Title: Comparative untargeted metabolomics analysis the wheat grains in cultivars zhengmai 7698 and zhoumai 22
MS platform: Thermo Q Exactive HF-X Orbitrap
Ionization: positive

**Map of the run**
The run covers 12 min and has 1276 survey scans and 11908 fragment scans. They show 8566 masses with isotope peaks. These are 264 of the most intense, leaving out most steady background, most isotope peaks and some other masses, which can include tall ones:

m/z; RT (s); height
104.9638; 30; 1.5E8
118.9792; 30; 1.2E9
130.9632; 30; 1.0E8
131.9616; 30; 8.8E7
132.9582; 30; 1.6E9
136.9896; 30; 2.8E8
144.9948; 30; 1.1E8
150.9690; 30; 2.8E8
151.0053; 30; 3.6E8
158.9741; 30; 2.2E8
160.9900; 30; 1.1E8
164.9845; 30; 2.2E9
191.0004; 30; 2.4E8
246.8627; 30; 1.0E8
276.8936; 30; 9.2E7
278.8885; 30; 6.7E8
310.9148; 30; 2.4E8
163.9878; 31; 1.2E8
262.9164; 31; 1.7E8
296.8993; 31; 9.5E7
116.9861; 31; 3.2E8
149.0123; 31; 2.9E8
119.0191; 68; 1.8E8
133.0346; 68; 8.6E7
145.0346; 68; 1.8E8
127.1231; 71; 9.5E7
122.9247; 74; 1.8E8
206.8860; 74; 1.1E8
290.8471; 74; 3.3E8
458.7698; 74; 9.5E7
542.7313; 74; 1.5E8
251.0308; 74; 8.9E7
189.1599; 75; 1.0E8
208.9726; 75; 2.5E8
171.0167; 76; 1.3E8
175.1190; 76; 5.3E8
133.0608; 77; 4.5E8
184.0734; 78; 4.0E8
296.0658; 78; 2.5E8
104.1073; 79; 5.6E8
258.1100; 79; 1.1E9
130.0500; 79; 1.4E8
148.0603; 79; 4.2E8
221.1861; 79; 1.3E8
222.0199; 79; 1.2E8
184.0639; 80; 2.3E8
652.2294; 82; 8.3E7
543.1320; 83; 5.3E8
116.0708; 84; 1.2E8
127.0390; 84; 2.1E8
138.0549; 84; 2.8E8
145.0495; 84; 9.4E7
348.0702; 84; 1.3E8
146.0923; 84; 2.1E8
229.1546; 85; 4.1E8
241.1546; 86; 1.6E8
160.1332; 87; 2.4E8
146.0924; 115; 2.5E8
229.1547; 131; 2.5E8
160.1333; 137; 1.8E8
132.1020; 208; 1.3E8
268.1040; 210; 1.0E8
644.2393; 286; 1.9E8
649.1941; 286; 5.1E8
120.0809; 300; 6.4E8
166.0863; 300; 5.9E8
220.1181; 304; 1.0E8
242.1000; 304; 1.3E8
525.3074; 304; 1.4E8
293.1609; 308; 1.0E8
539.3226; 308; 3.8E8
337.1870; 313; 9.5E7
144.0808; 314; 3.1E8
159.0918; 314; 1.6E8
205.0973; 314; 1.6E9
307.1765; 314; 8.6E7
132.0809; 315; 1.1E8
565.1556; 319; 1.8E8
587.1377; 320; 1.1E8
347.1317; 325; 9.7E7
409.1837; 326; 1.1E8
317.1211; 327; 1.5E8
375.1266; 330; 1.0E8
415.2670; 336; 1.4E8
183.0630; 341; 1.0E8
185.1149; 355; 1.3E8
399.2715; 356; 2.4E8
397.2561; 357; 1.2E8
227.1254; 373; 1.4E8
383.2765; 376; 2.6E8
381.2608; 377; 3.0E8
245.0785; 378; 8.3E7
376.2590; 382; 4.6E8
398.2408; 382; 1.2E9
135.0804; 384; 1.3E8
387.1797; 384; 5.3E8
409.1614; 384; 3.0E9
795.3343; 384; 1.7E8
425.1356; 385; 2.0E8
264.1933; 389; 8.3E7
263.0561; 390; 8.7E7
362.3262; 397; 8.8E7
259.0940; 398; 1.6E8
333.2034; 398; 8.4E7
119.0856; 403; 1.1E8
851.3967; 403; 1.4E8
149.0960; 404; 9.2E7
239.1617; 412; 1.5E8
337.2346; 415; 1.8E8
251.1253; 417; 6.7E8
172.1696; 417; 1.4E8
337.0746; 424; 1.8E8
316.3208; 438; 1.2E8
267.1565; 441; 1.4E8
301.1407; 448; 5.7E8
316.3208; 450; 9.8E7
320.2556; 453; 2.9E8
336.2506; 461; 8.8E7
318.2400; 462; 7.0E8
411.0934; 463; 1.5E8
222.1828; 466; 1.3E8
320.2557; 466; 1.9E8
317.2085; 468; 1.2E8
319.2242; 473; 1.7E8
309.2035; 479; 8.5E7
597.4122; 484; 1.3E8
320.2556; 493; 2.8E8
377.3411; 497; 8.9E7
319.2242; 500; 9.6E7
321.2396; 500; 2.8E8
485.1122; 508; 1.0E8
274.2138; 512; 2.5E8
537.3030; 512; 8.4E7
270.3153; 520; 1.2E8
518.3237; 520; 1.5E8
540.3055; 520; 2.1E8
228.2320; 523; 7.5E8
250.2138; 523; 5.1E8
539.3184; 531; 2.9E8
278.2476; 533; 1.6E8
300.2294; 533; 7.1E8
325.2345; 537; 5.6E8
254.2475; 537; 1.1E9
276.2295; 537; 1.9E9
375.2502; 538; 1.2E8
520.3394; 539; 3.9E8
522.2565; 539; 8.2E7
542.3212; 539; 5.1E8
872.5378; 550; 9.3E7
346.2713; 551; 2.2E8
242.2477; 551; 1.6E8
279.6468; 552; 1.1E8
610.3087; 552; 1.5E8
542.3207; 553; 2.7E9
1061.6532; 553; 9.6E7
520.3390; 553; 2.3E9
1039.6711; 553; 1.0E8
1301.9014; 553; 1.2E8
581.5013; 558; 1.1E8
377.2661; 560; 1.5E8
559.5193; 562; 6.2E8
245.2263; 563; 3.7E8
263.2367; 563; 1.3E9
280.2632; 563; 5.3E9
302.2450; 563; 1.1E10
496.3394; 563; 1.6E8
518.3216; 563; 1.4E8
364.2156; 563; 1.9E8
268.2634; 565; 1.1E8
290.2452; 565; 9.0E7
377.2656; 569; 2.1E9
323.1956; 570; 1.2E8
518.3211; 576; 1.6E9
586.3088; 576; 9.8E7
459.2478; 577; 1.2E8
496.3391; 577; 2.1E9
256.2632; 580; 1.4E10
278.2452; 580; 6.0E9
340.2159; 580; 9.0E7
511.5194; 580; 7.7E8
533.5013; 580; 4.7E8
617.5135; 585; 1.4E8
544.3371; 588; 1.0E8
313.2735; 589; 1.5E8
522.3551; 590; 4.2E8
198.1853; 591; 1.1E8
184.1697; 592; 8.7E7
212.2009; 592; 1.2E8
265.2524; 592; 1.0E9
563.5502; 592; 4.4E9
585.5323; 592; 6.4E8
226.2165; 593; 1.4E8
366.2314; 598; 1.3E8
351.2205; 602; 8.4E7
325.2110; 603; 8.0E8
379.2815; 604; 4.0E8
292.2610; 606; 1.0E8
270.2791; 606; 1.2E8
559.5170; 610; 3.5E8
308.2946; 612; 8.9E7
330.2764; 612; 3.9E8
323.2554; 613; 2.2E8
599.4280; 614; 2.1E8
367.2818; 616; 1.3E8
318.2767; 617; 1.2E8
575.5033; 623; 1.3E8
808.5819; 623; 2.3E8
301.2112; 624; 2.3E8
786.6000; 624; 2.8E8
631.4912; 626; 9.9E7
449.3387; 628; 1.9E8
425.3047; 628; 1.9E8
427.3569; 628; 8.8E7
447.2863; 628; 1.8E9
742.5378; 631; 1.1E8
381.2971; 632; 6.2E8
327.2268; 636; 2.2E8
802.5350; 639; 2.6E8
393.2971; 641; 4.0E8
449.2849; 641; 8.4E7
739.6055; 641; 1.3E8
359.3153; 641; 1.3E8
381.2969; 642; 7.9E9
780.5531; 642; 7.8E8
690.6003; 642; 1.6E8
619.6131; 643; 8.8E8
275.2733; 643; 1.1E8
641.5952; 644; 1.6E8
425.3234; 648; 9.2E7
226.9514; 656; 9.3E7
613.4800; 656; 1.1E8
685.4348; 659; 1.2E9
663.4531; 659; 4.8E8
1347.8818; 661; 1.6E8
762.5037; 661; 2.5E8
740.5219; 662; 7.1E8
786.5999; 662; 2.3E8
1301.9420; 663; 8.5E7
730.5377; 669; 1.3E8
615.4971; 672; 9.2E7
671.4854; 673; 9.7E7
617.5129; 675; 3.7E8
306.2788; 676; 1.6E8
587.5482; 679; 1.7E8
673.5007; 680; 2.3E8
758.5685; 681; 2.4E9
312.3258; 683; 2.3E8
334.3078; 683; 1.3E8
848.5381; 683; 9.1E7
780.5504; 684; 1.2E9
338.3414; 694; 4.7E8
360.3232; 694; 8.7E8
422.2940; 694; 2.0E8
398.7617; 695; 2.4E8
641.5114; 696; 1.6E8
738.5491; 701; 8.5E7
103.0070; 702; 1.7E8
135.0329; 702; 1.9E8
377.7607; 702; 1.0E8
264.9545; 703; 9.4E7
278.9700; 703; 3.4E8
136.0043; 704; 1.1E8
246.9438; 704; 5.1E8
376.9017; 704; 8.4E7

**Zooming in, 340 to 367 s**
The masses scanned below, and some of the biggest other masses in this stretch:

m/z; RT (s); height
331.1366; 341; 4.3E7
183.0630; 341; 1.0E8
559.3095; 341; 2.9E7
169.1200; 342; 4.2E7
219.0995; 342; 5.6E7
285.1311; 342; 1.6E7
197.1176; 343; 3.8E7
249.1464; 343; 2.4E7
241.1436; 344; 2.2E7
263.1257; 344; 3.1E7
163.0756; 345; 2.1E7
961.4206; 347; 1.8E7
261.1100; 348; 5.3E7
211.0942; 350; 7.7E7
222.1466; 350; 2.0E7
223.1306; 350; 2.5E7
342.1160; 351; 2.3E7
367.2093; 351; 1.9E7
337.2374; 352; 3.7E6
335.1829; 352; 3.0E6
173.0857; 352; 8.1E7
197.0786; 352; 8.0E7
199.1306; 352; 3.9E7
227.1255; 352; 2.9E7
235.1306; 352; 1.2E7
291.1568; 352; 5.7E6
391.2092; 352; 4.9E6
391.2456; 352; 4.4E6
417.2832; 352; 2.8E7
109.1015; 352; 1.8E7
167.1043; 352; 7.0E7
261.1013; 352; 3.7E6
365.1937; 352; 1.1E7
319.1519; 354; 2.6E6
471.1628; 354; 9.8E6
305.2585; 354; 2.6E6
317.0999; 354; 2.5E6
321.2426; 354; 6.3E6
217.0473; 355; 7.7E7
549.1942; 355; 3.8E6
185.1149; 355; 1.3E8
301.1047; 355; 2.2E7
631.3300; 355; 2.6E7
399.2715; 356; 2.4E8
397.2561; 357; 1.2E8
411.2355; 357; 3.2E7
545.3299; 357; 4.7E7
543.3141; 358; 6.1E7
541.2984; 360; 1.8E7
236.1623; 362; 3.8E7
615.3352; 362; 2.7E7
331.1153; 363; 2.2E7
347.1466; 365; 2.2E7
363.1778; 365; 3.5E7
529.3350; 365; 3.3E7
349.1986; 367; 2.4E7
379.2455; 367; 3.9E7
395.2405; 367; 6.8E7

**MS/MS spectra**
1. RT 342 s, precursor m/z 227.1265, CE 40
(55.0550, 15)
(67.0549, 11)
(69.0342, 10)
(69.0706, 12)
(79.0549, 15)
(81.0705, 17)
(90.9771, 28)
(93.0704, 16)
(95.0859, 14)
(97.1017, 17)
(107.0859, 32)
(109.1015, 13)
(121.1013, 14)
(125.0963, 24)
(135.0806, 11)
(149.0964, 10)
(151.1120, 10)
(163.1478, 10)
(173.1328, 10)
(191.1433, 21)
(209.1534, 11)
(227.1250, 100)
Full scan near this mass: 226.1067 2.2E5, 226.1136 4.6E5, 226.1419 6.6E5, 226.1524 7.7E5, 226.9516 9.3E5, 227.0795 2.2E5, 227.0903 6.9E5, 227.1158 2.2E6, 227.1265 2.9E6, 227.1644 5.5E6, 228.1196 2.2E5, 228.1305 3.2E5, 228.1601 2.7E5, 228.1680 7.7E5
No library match. No formula scored well. By mass alone: 173.1328 C13H17+, 149.0964 C10H13O+, 125.0963 C8H13O+, 121.1013 C9H13+, 109.1015 C8H13+, 107.0859 C8H11+, 97.1017 C7H13+, 95.0859 C7H11+, 93.0704 C7H9+, 81.0705 C6H9+, 79.0549 C6H7+, 69.0706 C5H9+, 69.0342 C4H5O+, 67.0549 C5H7+, 55.0550 C4H7+. The spectrum may be mixed.

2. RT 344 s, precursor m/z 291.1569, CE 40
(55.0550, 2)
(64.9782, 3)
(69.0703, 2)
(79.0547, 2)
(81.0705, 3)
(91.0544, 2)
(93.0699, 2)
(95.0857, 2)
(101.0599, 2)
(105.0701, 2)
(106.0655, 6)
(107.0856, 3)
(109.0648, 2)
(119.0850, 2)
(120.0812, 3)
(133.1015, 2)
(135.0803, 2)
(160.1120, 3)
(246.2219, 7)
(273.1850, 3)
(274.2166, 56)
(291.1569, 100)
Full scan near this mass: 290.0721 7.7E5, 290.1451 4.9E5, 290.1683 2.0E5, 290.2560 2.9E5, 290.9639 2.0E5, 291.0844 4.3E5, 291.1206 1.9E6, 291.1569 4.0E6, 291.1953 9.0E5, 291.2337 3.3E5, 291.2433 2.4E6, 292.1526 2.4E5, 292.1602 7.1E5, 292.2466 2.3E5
Tentative composition C15H24NaO4+. This scan alone may not settle the call. The spectrum may be mixed.

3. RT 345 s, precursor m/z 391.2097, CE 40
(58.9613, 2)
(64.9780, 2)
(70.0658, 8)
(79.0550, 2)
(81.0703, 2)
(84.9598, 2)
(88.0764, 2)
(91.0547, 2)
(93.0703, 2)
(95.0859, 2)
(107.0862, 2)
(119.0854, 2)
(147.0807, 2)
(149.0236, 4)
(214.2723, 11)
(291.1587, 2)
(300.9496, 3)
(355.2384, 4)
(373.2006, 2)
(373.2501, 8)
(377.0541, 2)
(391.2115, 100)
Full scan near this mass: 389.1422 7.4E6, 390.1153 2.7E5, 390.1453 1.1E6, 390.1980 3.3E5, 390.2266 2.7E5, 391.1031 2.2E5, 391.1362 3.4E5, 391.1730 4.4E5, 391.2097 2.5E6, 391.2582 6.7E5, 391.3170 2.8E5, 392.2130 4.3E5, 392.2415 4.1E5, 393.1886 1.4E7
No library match. No formula scored well. Neutral losses: H2O to 373.2006. By mass alone: 119.0854 C9H11+, 107.0862 C8H11+, 95.0859 C7H11+, 93.0703 C7H9+, 91.0547 C7H7+, 88.0764 C4H10NO+, 81.0703 C6H9+, 79.0550 C6H7+, 70.0658 C4H8N+.

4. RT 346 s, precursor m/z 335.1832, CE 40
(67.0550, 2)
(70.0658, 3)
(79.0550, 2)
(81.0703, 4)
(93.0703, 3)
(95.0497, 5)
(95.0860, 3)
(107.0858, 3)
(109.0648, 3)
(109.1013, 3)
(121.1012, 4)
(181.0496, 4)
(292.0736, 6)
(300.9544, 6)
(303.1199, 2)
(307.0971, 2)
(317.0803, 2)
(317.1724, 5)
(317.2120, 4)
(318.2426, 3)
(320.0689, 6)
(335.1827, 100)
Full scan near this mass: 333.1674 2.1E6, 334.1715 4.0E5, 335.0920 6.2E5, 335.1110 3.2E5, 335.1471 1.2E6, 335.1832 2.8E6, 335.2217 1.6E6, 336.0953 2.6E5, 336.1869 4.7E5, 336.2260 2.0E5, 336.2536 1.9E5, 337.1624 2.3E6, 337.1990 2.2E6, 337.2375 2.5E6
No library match. No formula scored well. By mass alone: 121.1012 C9H13+, 109.1013 C8H13+, 107.0858 C8H11+, 95.0860 C7H11+, 95.0497 C6H7O+, 93.0703 C7H9+, 81.0703 C6H9+, 79.0550 C6H7+, 70.0658 C4H8N+, 67.0550 C5H7+. The spectrum may be mixed.

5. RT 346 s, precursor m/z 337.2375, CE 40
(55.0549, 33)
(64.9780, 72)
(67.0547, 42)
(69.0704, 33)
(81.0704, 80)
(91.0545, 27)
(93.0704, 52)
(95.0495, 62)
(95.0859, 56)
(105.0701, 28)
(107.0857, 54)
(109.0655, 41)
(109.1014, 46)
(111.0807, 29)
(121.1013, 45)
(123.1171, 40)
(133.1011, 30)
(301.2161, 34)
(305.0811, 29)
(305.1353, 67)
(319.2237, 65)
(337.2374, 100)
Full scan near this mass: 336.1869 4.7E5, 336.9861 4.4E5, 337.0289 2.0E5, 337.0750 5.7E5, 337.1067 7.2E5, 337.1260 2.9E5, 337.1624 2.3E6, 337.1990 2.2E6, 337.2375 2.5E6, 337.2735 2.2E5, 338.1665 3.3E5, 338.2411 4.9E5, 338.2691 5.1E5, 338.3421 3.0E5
Ion C20H33O4+, likely [M+H]+ of C20H32O4; structure open. The spectrum may be mixed.
Peak formulas, by exact mass: m/z 337.2374 C20H33O4+ (precursor); m/z 301.2161 C20H29O2+ loss of 2 H2O; m/z 133.1011 C10H13+; m/z 123.1171 C9H15+; m/z 121.1013 C9H13+; m/z 111.0807 C7H11O+; m/z 109.1014 C8H13+; m/z 109.0655 C7H9O+; m/z 107.0857 C8H11+; m/z 105.0701 C8H9+; m/z 95.0859 C7H11+; m/z 95.0495 C6H7O+; m/z 93.0704 C7H9+; m/z 91.0545 C7H7+; m/z 81.0704 C6H9+; m/z 69.0704 C5H9+; m/z 67.0547 C5H7+; m/z 55.0549 C4H7+

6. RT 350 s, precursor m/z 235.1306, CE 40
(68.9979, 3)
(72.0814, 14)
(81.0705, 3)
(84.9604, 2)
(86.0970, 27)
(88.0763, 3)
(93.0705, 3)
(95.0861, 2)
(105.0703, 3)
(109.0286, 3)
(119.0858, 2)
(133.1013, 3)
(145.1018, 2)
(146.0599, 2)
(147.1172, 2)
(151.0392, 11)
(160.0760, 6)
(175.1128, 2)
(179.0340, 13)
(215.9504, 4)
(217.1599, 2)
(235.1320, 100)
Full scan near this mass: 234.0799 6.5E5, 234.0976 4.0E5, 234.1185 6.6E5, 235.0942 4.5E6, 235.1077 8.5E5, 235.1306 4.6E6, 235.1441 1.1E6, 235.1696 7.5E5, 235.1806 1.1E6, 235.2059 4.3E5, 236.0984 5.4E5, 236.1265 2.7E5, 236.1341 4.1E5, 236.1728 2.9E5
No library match. No formula scored well. By mass alone: 95.0861 C7H11+, 93.0705 C7H9+, 88.0763 C4H10NO+, 86.0970 C5H12N+, 81.0705 C6H9+, 72.0814 C4H10N+. The spectrum may be mixed.

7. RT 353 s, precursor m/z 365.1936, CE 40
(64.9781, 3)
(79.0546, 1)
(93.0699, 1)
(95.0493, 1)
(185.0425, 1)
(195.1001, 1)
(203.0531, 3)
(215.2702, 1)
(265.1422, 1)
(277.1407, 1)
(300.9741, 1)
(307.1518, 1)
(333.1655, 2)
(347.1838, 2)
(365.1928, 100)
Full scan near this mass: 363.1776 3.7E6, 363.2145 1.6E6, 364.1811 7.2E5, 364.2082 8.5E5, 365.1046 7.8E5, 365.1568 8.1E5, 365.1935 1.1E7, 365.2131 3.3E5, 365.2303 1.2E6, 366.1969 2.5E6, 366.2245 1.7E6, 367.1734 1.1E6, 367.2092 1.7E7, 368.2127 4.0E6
Ion C18H30NaO6+, likely [M+Na]+ of C18H30O6; structure open.
Peak formulas, by exact mass: m/z 365.1928 C18H30NaO6+ (precursor); m/z 347.1838 C18H28NaO5+ loss of H2O; m/z 307.1518 C15H24NaO5+ loss of C3H6O; m/z 277.1407 C14H22NaO4+ loss of C4H8O2; m/z 265.1422 C13H22NaO4+ loss of C5H8O2; m/z 203.0531 C6H12NaO6+ loss of C12H18; m/z 195.1001 C9H16NaO3+ loss of C9H14O3; m/z 185.0425 C6H10NaO5+ loss of C12H20O; m/z 95.0493 C6H7O+; m/z 93.0699 C7H9+; m/z 79.0546 C6H7+

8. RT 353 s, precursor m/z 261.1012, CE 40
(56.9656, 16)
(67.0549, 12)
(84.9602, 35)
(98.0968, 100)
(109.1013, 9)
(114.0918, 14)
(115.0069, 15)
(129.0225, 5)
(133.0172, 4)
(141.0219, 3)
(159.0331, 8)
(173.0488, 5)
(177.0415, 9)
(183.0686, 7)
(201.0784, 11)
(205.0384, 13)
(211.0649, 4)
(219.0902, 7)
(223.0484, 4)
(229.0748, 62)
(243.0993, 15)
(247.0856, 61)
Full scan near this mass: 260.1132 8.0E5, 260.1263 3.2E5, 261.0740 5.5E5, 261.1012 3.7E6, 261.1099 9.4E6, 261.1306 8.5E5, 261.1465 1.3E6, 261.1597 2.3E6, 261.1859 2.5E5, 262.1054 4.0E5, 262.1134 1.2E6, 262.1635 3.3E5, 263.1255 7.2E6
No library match. No formula scored well. Neutral losses: CH4O to 229.0748. By mass alone: 114.0918 C6H12NO+, 109.1013 C8H13+, 98.0968 C6H12N+, 67.0549 C5H7+. The spectrum may be mixed.

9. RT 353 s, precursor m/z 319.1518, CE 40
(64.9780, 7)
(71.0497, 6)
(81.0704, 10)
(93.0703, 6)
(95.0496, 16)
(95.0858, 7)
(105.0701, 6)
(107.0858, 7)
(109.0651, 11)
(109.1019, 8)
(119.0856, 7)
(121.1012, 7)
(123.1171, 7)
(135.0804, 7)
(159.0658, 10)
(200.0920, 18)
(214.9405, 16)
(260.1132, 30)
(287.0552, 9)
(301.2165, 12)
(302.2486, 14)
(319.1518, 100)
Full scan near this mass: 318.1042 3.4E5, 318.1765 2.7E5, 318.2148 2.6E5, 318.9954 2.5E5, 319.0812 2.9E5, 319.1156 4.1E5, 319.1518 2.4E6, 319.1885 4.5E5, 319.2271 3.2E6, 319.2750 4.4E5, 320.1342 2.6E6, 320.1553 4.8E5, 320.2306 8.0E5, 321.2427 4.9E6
Tentative composition C16H24NaO5+. Another ion of the same compound would help confirm this. The spectrum may be mixed.
Peak formulas, by exact mass: m/z 319.1518 C16H24NaO5+ (precursor); m/z 159.0658 C7H11O4+ loss of C9H13NaO; m/z 135.0804 C9H11O+ loss of C7H13NaO4; m/z 123.1171 C9H15+ loss of C7H9NaO5; m/z 121.1012 C9H13+ loss of C7H11NaO5; m/z 119.0856 C9H11+; m/z 109.1019 C8H13+; m/z 109.0651 C7H9O+; m/z 107.0858 C8H11+; m/z 105.0701 C8H9+; m/z 95.0858 C7H11+; m/z 95.0496 C6H7O+; m/z 93.0703 C7H9+; m/z 81.0704 C6H9+; m/z 71.0497 C4H7O+

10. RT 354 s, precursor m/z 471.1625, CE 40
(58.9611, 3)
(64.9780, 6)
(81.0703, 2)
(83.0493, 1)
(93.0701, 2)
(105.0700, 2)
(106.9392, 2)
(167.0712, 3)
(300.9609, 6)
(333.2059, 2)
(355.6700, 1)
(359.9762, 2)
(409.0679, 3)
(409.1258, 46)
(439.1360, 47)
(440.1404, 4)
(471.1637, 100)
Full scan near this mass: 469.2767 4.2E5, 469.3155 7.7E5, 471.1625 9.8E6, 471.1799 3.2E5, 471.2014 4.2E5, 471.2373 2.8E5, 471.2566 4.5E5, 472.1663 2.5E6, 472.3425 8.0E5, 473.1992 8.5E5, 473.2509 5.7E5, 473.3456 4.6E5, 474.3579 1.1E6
Ion C23H28NaO9+, likely [M+Na]+ of C23H28O9; structure open. This scan alone may not settle the call.
Peak formulas, by exact mass: m/z 471.1637 C23H28NaO9+ (precursor); m/z 439.1360 C22H24NaO8+ loss of CH4O; m/z 409.1258 C21H22NaO7+ loss of C2H6O2; m/z 167.0712 C9H11O3+; m/z 105.0700 C8H9+; m/z 81.0703 C6H9+

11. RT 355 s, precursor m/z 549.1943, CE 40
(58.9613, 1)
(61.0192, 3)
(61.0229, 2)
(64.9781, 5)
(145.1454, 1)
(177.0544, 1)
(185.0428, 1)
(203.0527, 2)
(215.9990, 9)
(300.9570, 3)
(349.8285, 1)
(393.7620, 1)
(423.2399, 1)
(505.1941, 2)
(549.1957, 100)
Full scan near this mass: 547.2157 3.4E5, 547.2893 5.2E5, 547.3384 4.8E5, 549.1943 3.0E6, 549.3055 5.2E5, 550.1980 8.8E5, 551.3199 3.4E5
Tentative composition C25H34NaO12+. This scan alone may not settle the call.

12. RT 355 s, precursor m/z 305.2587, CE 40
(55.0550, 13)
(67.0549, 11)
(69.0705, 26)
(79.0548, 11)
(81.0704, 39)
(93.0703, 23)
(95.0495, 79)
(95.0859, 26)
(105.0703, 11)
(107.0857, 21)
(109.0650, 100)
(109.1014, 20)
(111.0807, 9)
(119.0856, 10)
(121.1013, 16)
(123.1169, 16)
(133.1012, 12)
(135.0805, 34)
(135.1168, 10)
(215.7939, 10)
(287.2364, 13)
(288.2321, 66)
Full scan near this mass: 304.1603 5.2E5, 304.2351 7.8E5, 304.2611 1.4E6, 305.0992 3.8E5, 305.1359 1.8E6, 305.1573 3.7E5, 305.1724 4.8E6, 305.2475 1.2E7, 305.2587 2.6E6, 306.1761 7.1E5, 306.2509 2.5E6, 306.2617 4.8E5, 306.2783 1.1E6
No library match. Ranked ion formulas (unconfirmed): C19H33N2O+ 0.95. Top candidate: [M+H]+ of C19H32N2O. If C19H33N2O+: assigned product ions: 288.2321 C19H30NO+, 135.1168 C10H15+, 135.0805 C9H11O+, 133.1012 C10H13+, 123.1169 C9H15+, 121.1013 C9H13+, 119.0856 C9H11+, 111.0807 C7H11O+, 109.1014 C8H13+, 109.0650 C7H9O+, 107.0857 C8H11+, 105.0703 C8H9+, 95.0859 C7H11+, 95.0495 C6H7O+, 93.0703 C7H9+, 81.0704 C6H9+, 79.0548 C6H7+, 69.0705 C5H9+, 67.0549 C5H7+, 55.0550 C4H7+. Neutral losses: NH3 to 288.2321. The spectrum may be mixed.

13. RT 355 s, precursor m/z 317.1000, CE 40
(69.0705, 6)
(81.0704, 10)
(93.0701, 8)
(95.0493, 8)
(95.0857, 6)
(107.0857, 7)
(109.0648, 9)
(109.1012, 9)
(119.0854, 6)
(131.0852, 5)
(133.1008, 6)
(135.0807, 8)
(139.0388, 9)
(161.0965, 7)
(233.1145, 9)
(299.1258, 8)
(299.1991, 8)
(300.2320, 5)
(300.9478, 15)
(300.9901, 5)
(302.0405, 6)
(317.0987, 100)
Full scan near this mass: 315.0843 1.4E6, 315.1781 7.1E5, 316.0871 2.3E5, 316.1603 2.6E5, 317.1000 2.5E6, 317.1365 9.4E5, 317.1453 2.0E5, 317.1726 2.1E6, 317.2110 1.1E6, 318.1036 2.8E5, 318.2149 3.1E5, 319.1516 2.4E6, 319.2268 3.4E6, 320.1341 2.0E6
Ion C15H18NaO6+, likely [M+Na]+ of C15H18O6; structure open. The spectrum may be mixed.
Peak formulas, by exact mass: m/z 317.0987 C15H18NaO6+ (precursor); m/z 233.1145 C12H18NaO3+ loss of C3O3; m/z 161.0965 C11H13O+ loss of C4H5NaO5; m/z 139.0388 C7H7O3+ loss of C8H11NaO3; m/z 135.0807 C9H11O+ loss of C6H7NaO5; m/z 133.1008 C10H13+ loss of C5H5NaO6; m/z 131.0852 C10H11+ loss of C5H7NaO6; m/z 119.0854 C9H11+ loss of C6H7NaO6; m/z 109.1012 C8H13+; m/z 109.0648 C7H9O+; m/z 107.0857 C8H11+; m/z 95.0857 C7H11+; m/z 95.0493 C6H7O+; m/z 93.0701 C7H9+; m/z 81.0704 C6H9+; m/z 69.0705 C5H9+
Structure candidates for C15H18O6 [M+Na]+, most likely first: 14% Tutin, C=C(C)C1C2OC(=O)C1C1(O)C3OC3C3(CO3)C1(C)C2O; 5% Corianin, C=C(C)C1C2OC(=O)C1C1(O)C3OC3C3(O)COC2C31C; 81% not listed

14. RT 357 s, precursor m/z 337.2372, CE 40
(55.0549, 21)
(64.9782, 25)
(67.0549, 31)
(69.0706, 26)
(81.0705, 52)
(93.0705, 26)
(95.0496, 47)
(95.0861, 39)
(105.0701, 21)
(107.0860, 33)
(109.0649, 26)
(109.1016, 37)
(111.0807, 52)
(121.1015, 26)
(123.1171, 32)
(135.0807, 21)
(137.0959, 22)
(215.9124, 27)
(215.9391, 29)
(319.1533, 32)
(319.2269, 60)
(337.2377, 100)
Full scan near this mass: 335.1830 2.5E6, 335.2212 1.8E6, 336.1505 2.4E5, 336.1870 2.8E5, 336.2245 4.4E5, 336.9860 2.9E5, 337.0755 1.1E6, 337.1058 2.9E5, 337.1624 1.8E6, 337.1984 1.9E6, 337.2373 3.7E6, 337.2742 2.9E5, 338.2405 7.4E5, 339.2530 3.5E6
Ion C20H33O4+, likely [M+H]+ of C20H32O4; structure open. The spectrum may be mixed.
Peak formulas, by exact mass: m/z 337.2377 C20H33O4+ (precursor); m/z 319.2269 C20H31O3+ loss of H2O; m/z 137.0959 C9H13O+; m/z 135.0807 C9H11O+; m/z 123.1171 C9H15+; m/z 121.1015 C9H13+; m/z 111.0807 C7H11O+; m/z 109.1016 C8H13+; m/z 109.0649 C7H9O+; m/z 107.0860 C8H11+; m/z 105.0701 C8H9+; m/z 95.0861 C7H11+; m/z 95.0496 C6H7O+; m/z 93.0705 C7H9+; m/z 81.0705 C6H9+; m/z 69.0706 C5H9+; m/z 67.0549 C5H7+; m/z 55.0549 C4H7+

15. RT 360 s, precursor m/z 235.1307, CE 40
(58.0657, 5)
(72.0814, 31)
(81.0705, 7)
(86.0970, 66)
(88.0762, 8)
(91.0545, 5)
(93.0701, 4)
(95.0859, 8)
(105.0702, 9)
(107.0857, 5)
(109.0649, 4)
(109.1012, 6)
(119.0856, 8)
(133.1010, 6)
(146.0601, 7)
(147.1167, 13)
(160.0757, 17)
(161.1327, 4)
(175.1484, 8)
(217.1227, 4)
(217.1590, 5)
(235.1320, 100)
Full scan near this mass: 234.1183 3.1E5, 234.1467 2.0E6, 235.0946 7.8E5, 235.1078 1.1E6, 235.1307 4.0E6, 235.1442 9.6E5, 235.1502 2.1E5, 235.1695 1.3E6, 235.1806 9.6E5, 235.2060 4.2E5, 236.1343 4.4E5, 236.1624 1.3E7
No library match. No formula scored well. By mass alone: 133.1010 C10H13+, 109.1012 C8H13+, 107.0857 C8H11+, 95.0859 C7H11+, 93.0701 C7H9+, 88.0762 C4H10NO+, 86.0970 C5H12N+, 81.0705 C6H9+, 72.0814 C4H10N+, 58.0657 C3H8N+. The spectrum may be mixed.

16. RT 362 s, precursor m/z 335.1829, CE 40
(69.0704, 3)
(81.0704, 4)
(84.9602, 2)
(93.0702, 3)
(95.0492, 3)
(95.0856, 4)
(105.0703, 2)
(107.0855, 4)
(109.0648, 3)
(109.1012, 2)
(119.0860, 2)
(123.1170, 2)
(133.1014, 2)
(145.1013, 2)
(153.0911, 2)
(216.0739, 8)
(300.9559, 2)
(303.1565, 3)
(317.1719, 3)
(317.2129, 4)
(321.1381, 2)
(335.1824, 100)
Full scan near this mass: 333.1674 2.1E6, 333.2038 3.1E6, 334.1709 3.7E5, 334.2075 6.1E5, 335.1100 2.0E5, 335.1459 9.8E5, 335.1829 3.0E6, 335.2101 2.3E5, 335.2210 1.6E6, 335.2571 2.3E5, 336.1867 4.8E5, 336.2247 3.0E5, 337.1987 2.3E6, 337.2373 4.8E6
Tentative composition C17H28NaO5+. Another ion of the same compound would help confirm this. The spectrum may be mixed.
Peak formulas, by exact mass: m/z 335.1824 C17H28NaO5+ (precursor); m/z 317.1719 C17H26NaO4+ loss of H2O; m/z 303.1565 C16H24NaO4+ loss of CH4O; m/z 153.0911 C9H13O2+ loss of C8H15NaO3; m/z 145.1013 C11H13+; m/z 133.1014 C10H13+; m/z 123.1170 C9H15+; m/z 119.0860 C9H11+; m/z 109.1012 C8H13+; m/z 109.0648 C7H9O+; m/z 107.0855 C8H11+; m/z 105.0703 C8H9+; m/z 95.0856 C7H11+; m/z 95.0492 C6H7O+; m/z 93.0702 C7H9+; m/z 81.0704 C6H9+; m/z 69.0704 C5H9+

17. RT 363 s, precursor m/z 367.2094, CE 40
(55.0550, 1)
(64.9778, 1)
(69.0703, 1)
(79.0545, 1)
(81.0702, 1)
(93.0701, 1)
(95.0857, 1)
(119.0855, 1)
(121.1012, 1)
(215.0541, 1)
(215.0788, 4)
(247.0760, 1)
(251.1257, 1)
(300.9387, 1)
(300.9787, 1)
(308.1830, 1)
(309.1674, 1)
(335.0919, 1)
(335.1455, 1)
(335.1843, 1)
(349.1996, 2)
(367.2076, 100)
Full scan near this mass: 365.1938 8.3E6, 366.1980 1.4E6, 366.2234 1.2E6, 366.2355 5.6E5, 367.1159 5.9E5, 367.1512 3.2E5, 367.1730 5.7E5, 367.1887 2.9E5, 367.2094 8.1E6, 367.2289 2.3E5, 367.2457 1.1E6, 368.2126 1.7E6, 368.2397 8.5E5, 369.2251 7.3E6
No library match. No formula scored well. Neutral losses: H2O to 349.1996, CH4O to 335.1843. By mass alone: 121.1012 C9H13+, 119.0855 C9H11+, 95.0857 C7H11+, 93.0701 C7H9+, 81.0702 C6H9+, 79.0545 C6H7+, 69.0703 C5H9+, 55.0550 C4H7+.

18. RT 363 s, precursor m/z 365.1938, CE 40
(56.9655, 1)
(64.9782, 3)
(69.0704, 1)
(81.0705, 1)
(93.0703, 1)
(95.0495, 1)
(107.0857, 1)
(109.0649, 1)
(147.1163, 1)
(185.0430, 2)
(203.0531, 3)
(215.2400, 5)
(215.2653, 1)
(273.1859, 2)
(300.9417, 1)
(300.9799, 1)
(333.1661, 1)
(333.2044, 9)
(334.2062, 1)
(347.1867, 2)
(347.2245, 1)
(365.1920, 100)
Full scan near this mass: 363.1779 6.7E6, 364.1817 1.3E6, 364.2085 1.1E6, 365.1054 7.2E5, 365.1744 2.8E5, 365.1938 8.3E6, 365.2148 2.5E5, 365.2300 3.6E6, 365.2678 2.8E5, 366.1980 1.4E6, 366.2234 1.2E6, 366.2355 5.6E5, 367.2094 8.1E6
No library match. No formula scored well. By mass alone: 107.0857 C8H11+, 95.0495 C6H7O+, 93.0703 C7H9+, 81.0705 C6H9+, 69.0704 C5H9+.

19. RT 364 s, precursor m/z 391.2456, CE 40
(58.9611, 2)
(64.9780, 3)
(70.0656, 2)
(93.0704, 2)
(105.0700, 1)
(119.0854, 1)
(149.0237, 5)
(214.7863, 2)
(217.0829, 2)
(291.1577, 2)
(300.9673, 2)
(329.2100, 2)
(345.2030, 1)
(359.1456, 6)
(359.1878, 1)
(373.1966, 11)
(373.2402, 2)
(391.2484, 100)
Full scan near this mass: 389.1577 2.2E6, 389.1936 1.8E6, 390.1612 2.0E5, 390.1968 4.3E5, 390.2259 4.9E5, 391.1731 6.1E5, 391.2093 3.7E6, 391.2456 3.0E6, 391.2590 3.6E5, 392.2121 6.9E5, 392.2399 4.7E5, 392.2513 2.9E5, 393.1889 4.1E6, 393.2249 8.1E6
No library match. No formula scored well. By mass alone: 119.0854 C9H11+, 105.0700 C8H9+, 93.0704 C7H9+, 70.0656 C4H8N+. The spectrum may be mixed.

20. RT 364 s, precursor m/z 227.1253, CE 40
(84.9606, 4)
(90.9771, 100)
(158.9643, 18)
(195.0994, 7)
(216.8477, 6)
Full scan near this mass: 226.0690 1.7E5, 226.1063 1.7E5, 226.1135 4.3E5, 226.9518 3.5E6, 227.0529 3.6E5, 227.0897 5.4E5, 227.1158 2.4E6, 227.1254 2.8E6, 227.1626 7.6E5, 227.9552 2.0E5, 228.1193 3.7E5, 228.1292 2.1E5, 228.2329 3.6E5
Tentative composition C10H20NaO4+. This scan alone may not settle the call. Some main peaks are unassigned, so the spectrum may be mixed. The spectrum may be mixed.

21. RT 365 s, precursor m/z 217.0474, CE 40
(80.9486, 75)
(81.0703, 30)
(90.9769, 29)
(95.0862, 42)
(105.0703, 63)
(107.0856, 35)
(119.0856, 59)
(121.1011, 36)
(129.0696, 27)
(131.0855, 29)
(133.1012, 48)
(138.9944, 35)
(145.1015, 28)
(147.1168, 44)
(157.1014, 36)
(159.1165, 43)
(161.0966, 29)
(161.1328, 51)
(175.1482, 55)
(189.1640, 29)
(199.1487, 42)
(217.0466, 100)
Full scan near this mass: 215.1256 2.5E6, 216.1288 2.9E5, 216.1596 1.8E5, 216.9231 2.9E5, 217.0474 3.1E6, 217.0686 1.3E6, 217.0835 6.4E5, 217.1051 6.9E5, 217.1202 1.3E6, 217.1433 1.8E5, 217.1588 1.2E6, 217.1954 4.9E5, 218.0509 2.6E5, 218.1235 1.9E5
Tentative composition C10H10NaO4+. This scan alone may not settle the call. The spectrum may be mixed.

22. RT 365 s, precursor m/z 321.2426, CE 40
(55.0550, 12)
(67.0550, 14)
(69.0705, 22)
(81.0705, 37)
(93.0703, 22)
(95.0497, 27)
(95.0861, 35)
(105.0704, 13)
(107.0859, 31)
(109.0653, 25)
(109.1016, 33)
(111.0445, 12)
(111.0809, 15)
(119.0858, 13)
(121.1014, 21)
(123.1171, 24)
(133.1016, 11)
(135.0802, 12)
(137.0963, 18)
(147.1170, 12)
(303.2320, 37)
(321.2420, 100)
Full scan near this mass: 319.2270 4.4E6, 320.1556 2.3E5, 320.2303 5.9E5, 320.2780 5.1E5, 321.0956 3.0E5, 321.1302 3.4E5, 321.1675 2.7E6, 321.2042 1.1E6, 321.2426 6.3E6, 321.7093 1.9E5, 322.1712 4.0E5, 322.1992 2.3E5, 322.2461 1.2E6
Ion formula C20H33O3+; adduct and structure open.
Peak formulas, by exact mass: m/z 321.2420 C20H33O3+ (precursor); m/z 303.2320 C20H31O2+ loss of H2O; m/z 147.1170 C11H15+ loss of C9H18O3; m/z 137.0963 C9H13O+ loss of C11H20O2; m/z 135.0802 C9H11O+ loss of C11H22O2; m/z 133.1016 C10H13+ loss of C10H20O3; m/z 123.1171 C9H15+ loss of C11H18O3; m/z 121.1014 C9H13+; m/z 119.0858 C9H11+; m/z 111.0809 C7H11O+; m/z 111.0445 C6H7O2+; m/z 109.1016 C8H13+; m/z 109.0653 C7H9O+; m/z 107.0859 C8H11+; m/z 105.0704 C8H9+; m/z 95.0861 C7H11+; m/z 95.0497 C6H7O+; m/z 93.0703 C7H9+; m/z 81.0705 C6H9+; m/z 69.0705 C5H9+; m/z 67.0550 C5H7+; m/z 55.0550 C4H7+

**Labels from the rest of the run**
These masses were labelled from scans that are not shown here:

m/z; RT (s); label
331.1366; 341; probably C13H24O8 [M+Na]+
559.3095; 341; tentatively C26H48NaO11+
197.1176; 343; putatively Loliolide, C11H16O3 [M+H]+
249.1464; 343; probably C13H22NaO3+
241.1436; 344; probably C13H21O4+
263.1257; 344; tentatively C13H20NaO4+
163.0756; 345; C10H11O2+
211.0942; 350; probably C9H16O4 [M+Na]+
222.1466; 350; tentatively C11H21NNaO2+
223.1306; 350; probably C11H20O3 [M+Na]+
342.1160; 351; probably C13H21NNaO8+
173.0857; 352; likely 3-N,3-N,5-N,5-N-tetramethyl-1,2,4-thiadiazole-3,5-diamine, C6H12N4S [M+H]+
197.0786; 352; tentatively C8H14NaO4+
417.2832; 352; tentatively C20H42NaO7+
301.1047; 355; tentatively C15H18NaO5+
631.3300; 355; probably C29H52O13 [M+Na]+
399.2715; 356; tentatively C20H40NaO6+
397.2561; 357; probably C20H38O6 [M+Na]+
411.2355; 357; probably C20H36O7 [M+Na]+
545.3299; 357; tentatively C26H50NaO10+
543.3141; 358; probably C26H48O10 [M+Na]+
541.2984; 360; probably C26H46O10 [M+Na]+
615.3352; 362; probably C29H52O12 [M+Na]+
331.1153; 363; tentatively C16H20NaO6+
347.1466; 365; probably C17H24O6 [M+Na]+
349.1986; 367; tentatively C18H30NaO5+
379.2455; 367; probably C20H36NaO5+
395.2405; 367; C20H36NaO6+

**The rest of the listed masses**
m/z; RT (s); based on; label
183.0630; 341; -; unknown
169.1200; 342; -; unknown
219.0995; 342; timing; probably [M+Na]+ of the molecule that gives 197.1176 (putatively Loliolide)
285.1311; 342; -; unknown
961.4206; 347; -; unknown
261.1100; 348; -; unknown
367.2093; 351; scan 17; unknown
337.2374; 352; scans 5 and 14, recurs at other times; probably C20H32O4 [M+H]+ (the spectrum may be mixed) (perhaps background, or a peak's tail)
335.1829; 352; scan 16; tentatively C17H28NaO5+ (the spectrum may be mixed)
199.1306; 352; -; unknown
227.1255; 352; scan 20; tentatively C10H20NaO4+ (the spectrum may be mixed)
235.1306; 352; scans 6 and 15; unknown
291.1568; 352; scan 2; tentatively C15H24NaO4+ (the spectrum may be mixed)
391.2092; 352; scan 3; unknown
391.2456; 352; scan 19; unknown
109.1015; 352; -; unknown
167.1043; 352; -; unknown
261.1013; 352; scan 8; unknown
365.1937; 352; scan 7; probably C18H30O6 [M+Na]+
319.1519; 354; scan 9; tentatively C16H24NaO5+ (the spectrum may be mixed)
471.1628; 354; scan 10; probably C23H28O9 [M+Na]+
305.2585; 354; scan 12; unknown
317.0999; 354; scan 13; probably C15H18O6 [M+Na]+ (the spectrum may be mixed)
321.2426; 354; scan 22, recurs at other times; C20H33O3+ (perhaps background, or a peak's tail)
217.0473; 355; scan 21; tentatively C10H10NaO4+ (the spectrum may be mixed)
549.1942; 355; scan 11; tentatively C25H34NaO12+
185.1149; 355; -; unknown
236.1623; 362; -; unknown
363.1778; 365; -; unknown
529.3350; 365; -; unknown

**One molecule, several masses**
- At 343 s, 2 masses probably come from one molecule, putatively Loliolide (C11H16O3): 197.1176 [M+H]+ and 219.0995 [M+Na]+.